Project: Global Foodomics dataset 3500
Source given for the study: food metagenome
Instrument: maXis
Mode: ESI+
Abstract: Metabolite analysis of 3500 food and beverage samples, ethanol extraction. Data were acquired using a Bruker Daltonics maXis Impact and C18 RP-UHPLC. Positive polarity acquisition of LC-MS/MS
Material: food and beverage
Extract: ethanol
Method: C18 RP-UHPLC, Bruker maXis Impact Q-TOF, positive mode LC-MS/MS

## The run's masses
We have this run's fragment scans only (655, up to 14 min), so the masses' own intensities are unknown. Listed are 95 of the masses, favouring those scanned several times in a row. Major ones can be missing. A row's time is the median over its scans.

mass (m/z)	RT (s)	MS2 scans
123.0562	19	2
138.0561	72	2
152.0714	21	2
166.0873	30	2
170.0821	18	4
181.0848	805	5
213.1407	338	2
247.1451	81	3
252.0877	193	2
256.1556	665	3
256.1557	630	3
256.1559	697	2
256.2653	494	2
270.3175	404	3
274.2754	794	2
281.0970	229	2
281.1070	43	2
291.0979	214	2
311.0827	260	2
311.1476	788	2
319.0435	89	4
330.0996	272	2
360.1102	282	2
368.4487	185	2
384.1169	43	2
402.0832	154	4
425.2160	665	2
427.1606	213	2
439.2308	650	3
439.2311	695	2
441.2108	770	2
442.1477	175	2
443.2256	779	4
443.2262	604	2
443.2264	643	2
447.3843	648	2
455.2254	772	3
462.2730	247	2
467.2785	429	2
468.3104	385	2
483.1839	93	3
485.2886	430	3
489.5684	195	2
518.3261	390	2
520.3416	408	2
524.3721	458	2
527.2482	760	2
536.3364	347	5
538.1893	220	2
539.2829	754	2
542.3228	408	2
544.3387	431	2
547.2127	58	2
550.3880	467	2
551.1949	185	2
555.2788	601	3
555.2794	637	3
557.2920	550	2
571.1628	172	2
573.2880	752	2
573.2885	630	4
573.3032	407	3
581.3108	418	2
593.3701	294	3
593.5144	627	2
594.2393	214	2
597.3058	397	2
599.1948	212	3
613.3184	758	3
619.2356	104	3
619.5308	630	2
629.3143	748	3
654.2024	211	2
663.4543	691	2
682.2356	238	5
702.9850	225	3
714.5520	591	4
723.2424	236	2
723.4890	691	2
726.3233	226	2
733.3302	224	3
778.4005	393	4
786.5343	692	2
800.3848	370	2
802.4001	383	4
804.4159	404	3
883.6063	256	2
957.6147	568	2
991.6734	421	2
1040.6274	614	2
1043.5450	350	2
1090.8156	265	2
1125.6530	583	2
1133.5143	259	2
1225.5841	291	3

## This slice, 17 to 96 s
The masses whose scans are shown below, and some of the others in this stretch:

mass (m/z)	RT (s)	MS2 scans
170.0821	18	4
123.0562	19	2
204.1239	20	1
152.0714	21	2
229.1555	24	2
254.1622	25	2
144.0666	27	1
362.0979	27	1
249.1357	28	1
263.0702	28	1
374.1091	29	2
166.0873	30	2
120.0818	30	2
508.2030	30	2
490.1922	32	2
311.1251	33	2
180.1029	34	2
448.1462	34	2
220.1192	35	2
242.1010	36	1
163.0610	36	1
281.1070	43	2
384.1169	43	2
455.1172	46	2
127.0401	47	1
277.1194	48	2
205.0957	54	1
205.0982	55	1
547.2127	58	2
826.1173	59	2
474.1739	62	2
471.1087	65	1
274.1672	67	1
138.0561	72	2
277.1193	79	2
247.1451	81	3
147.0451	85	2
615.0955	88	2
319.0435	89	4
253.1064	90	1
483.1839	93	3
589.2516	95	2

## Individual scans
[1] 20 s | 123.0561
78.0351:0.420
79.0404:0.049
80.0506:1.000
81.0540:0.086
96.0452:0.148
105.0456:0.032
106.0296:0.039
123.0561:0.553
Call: Composition C6H7N2O+; not identified further.
Peak assignments: 78.0351 C5H4N+ loss of CH3NO | 80.0506 C5H6N+ loss of HNCO | 96.0452 C5H6NO+ loss of HCN | 123.0561 precursor

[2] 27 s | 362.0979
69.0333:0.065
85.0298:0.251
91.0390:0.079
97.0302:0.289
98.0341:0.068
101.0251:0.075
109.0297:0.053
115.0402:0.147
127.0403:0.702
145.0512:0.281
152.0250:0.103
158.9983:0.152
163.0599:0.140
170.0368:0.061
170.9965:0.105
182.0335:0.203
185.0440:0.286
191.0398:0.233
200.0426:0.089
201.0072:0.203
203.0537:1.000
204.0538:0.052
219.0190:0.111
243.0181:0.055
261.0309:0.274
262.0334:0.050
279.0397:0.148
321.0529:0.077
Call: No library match. No confident formula. Losses from the precursor: C6H12O6 to 182.0335. Low-mass fragments fit 115.0402 C5H7O3+, 101.0251 C4H5O3+, 97.0302 C5H5O2+, 91.0390 C3H7O3+, 85.0298 C4H5O2+.

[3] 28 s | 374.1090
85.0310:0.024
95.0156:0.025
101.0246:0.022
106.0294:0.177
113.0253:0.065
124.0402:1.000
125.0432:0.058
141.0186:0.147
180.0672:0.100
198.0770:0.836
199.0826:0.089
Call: Ion C15H20NO10+, likely [M+H]+ of C15H19NO10; structure open. Likely class: Organooxygen compounds.
Peak assignments: 106.0294 C6H4NO+ | 113.0253 C5H5O3+ | 124.0402 C6H6NO2+ | 141.0186 C6H5O4+ | 180.0672 C9H10NO3+ | 198.0770 C9H12NO4+
Candidates for C15H19NO10 [M+H]+, with the chance of each: 15% O=C(OCC(O)COC1OC(C(=O)O)C(O)C(O)C1O)c1cccnc1 (in silico) | 6% O=C(OCC(CO)OC1OC(C(=O)O)C(O)C(O)C1O)c1cccnc1 (in silico) | 79% other

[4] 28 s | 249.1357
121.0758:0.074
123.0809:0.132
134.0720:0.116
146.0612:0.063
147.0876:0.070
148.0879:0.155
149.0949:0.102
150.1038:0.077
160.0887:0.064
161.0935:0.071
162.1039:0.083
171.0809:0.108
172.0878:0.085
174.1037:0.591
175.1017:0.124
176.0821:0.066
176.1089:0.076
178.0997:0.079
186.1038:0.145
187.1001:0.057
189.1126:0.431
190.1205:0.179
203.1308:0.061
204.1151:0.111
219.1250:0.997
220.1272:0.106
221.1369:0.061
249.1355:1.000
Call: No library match. No confident formula. Losses from the precursor: CH2O to 219.1250, CH3NO to 204.1151, C2H5NO2 to 174.1037. Low-mass fragments fit 172.0878 C10H10N3+, 134.0720 C7H8N3+.

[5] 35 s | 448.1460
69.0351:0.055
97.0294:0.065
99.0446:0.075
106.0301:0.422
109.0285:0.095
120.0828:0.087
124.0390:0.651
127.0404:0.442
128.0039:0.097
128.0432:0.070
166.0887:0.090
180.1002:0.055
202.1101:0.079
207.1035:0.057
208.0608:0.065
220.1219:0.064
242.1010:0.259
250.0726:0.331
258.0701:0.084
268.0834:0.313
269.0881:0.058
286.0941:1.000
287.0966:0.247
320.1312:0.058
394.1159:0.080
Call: Ion C18H26NO12+, likely [M+H]+ of C18H25NO12; structure open.
Peak assignments: 69.0351 C4H5O+ | 97.0294 C5H5O2+ | 99.0446 C5H7O2+ | 106.0301 C6H4NO+ | 109.0285 C6H5O2+ | 120.0828 C8H10N+ | 127.0404 C6H7O3+ | 166.0887 C9H12NO2+ | 202.1101 C9H16NO4+ | 207.1035 C12H15O3+ | 208.0608 C10H10NO4+ | 250.0726 C12H12NO5+ | 268.0834 C12H14NO6+ | 286.0941 C12H16NO7+ | 394.1159 C18H20NO9+ loss of 3 H2O
Candidates for C18H25NO12 [M+H]+, with the chance of each: 16% O=C(OCC1OC(OC2(CO)OC(CO)C(O)C2O)C(O)C(O)C1O)c1cccnc1 (in silico) | 5% O=C(OCC1OC(OC2OC(CO)C(O)C(O)C2O)C(O)C(O)C1O)c1cccnc1 (in silico) | 79% other

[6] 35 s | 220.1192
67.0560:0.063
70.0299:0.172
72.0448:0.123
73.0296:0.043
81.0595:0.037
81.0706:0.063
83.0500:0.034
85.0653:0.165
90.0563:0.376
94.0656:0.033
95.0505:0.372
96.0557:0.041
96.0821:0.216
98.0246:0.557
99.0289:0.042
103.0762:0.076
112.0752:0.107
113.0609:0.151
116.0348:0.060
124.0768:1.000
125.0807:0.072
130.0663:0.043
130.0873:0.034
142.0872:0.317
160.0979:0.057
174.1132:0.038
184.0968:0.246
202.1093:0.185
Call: C9H17NO5, [M+H]+: pantothenic acid or an isomer (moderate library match). N(CCC(=O)O)C(=O)C(O)C(C)(C)CO.
Peak assignments: 70.0299 C3H4NO+ | 72.0448 C3H6NO+ | 73.0296 C3H5O2+ | 81.0706 C6H9+ | 83.0500 C5H7O+ | 85.0653 C5H9O+ | 90.0563 C3H8NO2+ | 95.0505 C6H7O+ | 96.0821 C6H10N+ | 98.0246 C4H4NO2+ | 103.0762 C5H11O2+ | 113.0609 C6H9O2+ | 116.0348 C4H6NO3+ | 124.0768 C7H10NO+ | 142.0872 C7H12NO2+ loss of C2H6O3 | 160.0979 C7H14NO3+ loss of C2H4O2 | 174.1132 C8H16NO3+ loss of CH2O2 | 202.1093 C9H16NO4+ loss of H2O

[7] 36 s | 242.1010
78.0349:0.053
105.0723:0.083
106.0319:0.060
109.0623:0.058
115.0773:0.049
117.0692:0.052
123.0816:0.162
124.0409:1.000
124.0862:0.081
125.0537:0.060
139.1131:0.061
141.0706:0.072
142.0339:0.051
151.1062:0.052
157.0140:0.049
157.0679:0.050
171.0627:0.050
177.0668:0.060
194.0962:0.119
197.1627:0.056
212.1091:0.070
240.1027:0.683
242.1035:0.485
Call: Comes out with scan 6, and the two masses fit one molecule, C9H17NO5, as [M+H]+ there and [M+Na]+ here. Going by this scan only: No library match. No confident formula. Low-mass fragments fit 141.0706 C11H9+, 78.0349 C5H4N+.

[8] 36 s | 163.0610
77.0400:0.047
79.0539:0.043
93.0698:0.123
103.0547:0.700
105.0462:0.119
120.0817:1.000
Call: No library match. No confident formula.

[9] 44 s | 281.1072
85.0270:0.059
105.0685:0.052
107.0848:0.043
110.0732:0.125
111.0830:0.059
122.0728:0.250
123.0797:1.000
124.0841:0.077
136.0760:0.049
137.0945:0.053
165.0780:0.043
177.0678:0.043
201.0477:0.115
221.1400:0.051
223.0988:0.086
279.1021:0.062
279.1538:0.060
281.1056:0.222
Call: Best ion formula, uncertain: C12H17N4O2S+.
Peak assignments: 122.0728 C6H8N3+ | 136.0760 C8H10NO+ | 165.0780 C7H9N4O+ | 177.0678 C9H9N2O2+
Candidates for C12H16N4O2S [M+H]+, with the chance of each: 44% Cc1ncc(Cn2c(C)c(CCO)sc2=O)c(N)n1 | 56% other

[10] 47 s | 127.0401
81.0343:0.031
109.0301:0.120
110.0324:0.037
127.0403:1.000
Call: Composition C6H7O3+; not identified further.
Peak assignments: 81.0343 C5H5O+ loss of CH2O2 | 109.0301 C6H5O2+ loss of H2O | 127.0403 precursor

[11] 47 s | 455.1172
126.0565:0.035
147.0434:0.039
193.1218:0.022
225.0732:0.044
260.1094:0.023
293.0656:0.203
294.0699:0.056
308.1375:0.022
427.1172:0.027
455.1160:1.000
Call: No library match. No confident formula. Losses from the precursor: C6H10O5 to 293.0656. Low-mass fragments fit 126.0565 C6H8NO2+.

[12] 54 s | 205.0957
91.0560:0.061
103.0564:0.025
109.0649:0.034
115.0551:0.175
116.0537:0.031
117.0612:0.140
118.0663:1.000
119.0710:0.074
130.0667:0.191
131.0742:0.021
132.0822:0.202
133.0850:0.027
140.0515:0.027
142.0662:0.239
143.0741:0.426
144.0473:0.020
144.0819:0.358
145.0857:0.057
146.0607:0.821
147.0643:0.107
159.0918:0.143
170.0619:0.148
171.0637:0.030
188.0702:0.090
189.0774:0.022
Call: Ion C9H14N2NaO2+, likely [M+Na]+ of C9H14N2O2; structure open. This ion alone may not settle the call.
Peak assignments: 91.0560 C7H7+ | 115.0551 C9H7+ | 118.0663 C8H8N+ | 130.0667 C9H8N+ | 132.0822 C9H10N+ | 146.0607 C9H8NO+ | 188.0702 C9H11NNaO2+ loss of NH3

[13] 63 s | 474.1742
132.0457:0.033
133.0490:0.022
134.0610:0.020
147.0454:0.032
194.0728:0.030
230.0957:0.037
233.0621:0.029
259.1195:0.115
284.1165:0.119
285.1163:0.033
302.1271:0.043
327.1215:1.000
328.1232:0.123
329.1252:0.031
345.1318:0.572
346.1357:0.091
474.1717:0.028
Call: [M+H]+ of C20H23N7O7, probably Folinic acid, Nc1nc(=O)c2c([nH]1)NCC(CNc1ccc(C(=O)NC(CCC(=O)O)C(=O)O)cc1)N2C=O.
Peak assignments: 345.1318 C15H17N6O4+ | 474.1717 precursor
Candidates for C20H23N7O7 [M+H]+, with the chance of each: 73% Folinic acid, Nc1nc(=O)c2c([nH]1)NCC(CNc1ccc(C(=O)NC(CCC(=O)O)C(=O)O)cc1)N2C=O | 5% CN1C(=O)c2nc(N)nc(=O)n2CC1CNc1ccc(C(=O)NC(CCC(=O)O)C(=O)O)cc1 | 3% 10-Formyltetrahydrofolate, Nc1nc2c(c(=O)[nH]1)NC(CN(C=O)c1ccc(C(=O)NC(CCC(=O)O)C(=O)O)cc1)CN2 | 19% other

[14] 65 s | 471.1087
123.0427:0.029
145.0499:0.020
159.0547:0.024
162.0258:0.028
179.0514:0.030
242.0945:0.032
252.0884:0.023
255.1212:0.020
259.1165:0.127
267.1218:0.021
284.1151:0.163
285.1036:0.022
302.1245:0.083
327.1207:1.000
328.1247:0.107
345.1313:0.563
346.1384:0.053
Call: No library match. Candidate ion formulas, none certain: C19H23N2O10S+, score 0.19.

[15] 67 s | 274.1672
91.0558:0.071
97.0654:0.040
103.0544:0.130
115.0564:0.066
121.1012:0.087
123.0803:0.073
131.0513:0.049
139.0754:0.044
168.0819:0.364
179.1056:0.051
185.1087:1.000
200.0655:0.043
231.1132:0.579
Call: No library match. No confident formula.

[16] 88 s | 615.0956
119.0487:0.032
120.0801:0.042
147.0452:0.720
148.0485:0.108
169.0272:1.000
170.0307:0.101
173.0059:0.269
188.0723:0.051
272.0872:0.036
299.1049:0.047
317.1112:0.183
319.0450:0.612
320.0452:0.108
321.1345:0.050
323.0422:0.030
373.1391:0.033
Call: Tentatively Coutaric acid, O=C(C=Cc1ccc(O)cc1)OC(C(=O)O)C(O)C(=O)O (C13H12O8, [2M+Na]+). This ion alone may not settle the call.
Peak assignments: 147.0452 C9H7O2+ | 169.0272 C9H6NaO2+ | 299.1049 C19H16NaO2+ | 319.0450 C13H12NaO8+

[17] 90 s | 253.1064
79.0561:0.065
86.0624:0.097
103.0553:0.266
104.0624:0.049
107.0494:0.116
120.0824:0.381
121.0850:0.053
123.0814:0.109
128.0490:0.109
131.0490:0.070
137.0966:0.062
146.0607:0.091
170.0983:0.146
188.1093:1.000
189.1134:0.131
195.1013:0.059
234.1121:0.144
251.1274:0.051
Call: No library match. No confident formula. Losses from the precursor: C6H10O4 to 107.0494. Low-mass fragments fit 120.0824 C8H10N+, 103.0553 C8H7+. Possible markers: 120.0824 (phenylalanine immonium).

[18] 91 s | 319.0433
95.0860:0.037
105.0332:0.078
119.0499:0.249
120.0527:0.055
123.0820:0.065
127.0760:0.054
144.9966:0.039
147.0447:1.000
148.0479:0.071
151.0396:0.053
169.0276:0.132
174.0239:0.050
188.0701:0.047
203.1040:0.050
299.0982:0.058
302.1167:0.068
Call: Elutes with scan 16, and the two masses fit one molecule, C13H12O8, as [2M+Na]+ there and [M+Na]+ here. Tentatively Coutaric acid, O=C(C=Cc1ccc(O)cc1)OC(C(=O)O)C(O)C(=O)O (C13H12O8, [M+Na]+).
Peak assignments: 119.0499 C8H7O+ | 147.0447 C9H7O2+ | 151.0396 C8H7O3+ | 169.0276 C9H6NaO2+
Candidates for C13H12O8 [M+Na]+, with the chance of each: 59% Coutaric acid, O=C(C=Cc1ccc(O)cc1)OC(C(=O)O)C(O)C(=O)O | 3% O=C(C=Cc1ccc(O)cc1)OC(=O)C(O)C(O)C(=O)O | 38% other

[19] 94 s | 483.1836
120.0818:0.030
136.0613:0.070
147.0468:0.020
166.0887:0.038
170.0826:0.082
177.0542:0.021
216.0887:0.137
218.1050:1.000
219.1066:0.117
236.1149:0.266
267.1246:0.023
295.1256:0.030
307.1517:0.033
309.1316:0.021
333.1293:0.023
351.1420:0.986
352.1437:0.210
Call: Ion C19H27N6O9+, likely [M+H]+ of C19H26N6O9; structure open.
Peak assignments: 136.0613 C4H10NO4+ | 170.0826 C8H12NO3+
Candidates for C19H26N6O9 [M+H]+, with the chance of each: 13% O=C(O)CC(NC(=O)CCCCNc1ncnc2c1ncn2C1OC(CO)C(O)C1O)C(=O)O (in silico) | 87% other

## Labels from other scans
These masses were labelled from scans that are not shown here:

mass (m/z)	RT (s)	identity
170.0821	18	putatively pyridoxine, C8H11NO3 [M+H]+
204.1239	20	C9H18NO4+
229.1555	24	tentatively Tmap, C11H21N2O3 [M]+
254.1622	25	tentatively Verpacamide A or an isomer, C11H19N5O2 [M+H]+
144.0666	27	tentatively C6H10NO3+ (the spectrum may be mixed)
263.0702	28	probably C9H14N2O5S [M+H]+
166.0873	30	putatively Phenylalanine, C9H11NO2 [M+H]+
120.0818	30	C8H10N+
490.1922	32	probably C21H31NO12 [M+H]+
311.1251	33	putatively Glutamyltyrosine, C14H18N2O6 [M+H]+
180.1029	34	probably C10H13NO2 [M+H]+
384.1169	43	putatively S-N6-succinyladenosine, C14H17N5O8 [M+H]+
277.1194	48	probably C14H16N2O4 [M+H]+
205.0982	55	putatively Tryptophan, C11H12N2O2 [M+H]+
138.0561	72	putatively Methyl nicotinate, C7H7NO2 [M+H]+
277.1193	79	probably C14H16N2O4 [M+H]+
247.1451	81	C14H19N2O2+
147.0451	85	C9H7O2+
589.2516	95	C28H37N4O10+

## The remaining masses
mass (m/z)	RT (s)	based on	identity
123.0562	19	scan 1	C6H7N2O+
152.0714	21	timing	probably [M+H-H2O]+ of the molecule that gives 170.0821 (putatively pyridoxine)
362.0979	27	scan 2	not assigned
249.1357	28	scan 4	not assigned
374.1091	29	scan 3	probably C15H19NO10 [M+H]+
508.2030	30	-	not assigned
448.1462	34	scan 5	probably C18H25NO12 [M+H]+
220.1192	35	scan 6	tentatively pantothenic acid or an isomer, C9H17NO5 [M+H]+
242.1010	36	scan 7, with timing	probably [M+Na]+ of the molecule that gives 220.1192 (tentatively pantothenic acid or an isomer)
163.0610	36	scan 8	not assigned
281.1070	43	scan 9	tentatively C12H17N4O2S+
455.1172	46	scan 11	not assigned
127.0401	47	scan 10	C6H7O3+
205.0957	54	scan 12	probably C9H14N2O2 [M+Na]+
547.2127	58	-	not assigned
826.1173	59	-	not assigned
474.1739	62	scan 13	likely Folinic acid, C20H23N7O7 [M+H]+
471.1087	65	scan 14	not assigned
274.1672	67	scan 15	not assigned
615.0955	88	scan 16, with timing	probably [2M+Na]+ of the molecule that gives 319.0435 (tentatively Coutaric acid)
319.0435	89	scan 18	tentatively Coutaric acid, C13H12O8 [M+Na]+
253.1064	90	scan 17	not assigned
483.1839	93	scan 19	probably C19H26N6O9 [M+H]+

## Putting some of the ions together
- At 18 s, 2 masses probably come from one molecule, putatively pyridoxine (C8H11NO3): 170.0821 [M+H]+ and 152.0714 [M+H-H2O]+.
- At 35 s, 2 masses probably come from one molecule, tentatively pantothenic acid or an isomer (C9H17NO5): 220.1192 [M+H]+ and 242.1010 [M+Na]+.
- At 89 s, 2 masses probably come from one molecule, tentatively Coutaric acid (C13H12O8): 319.0435 [M+Na]+ and 615.0955 [2M+Na]+.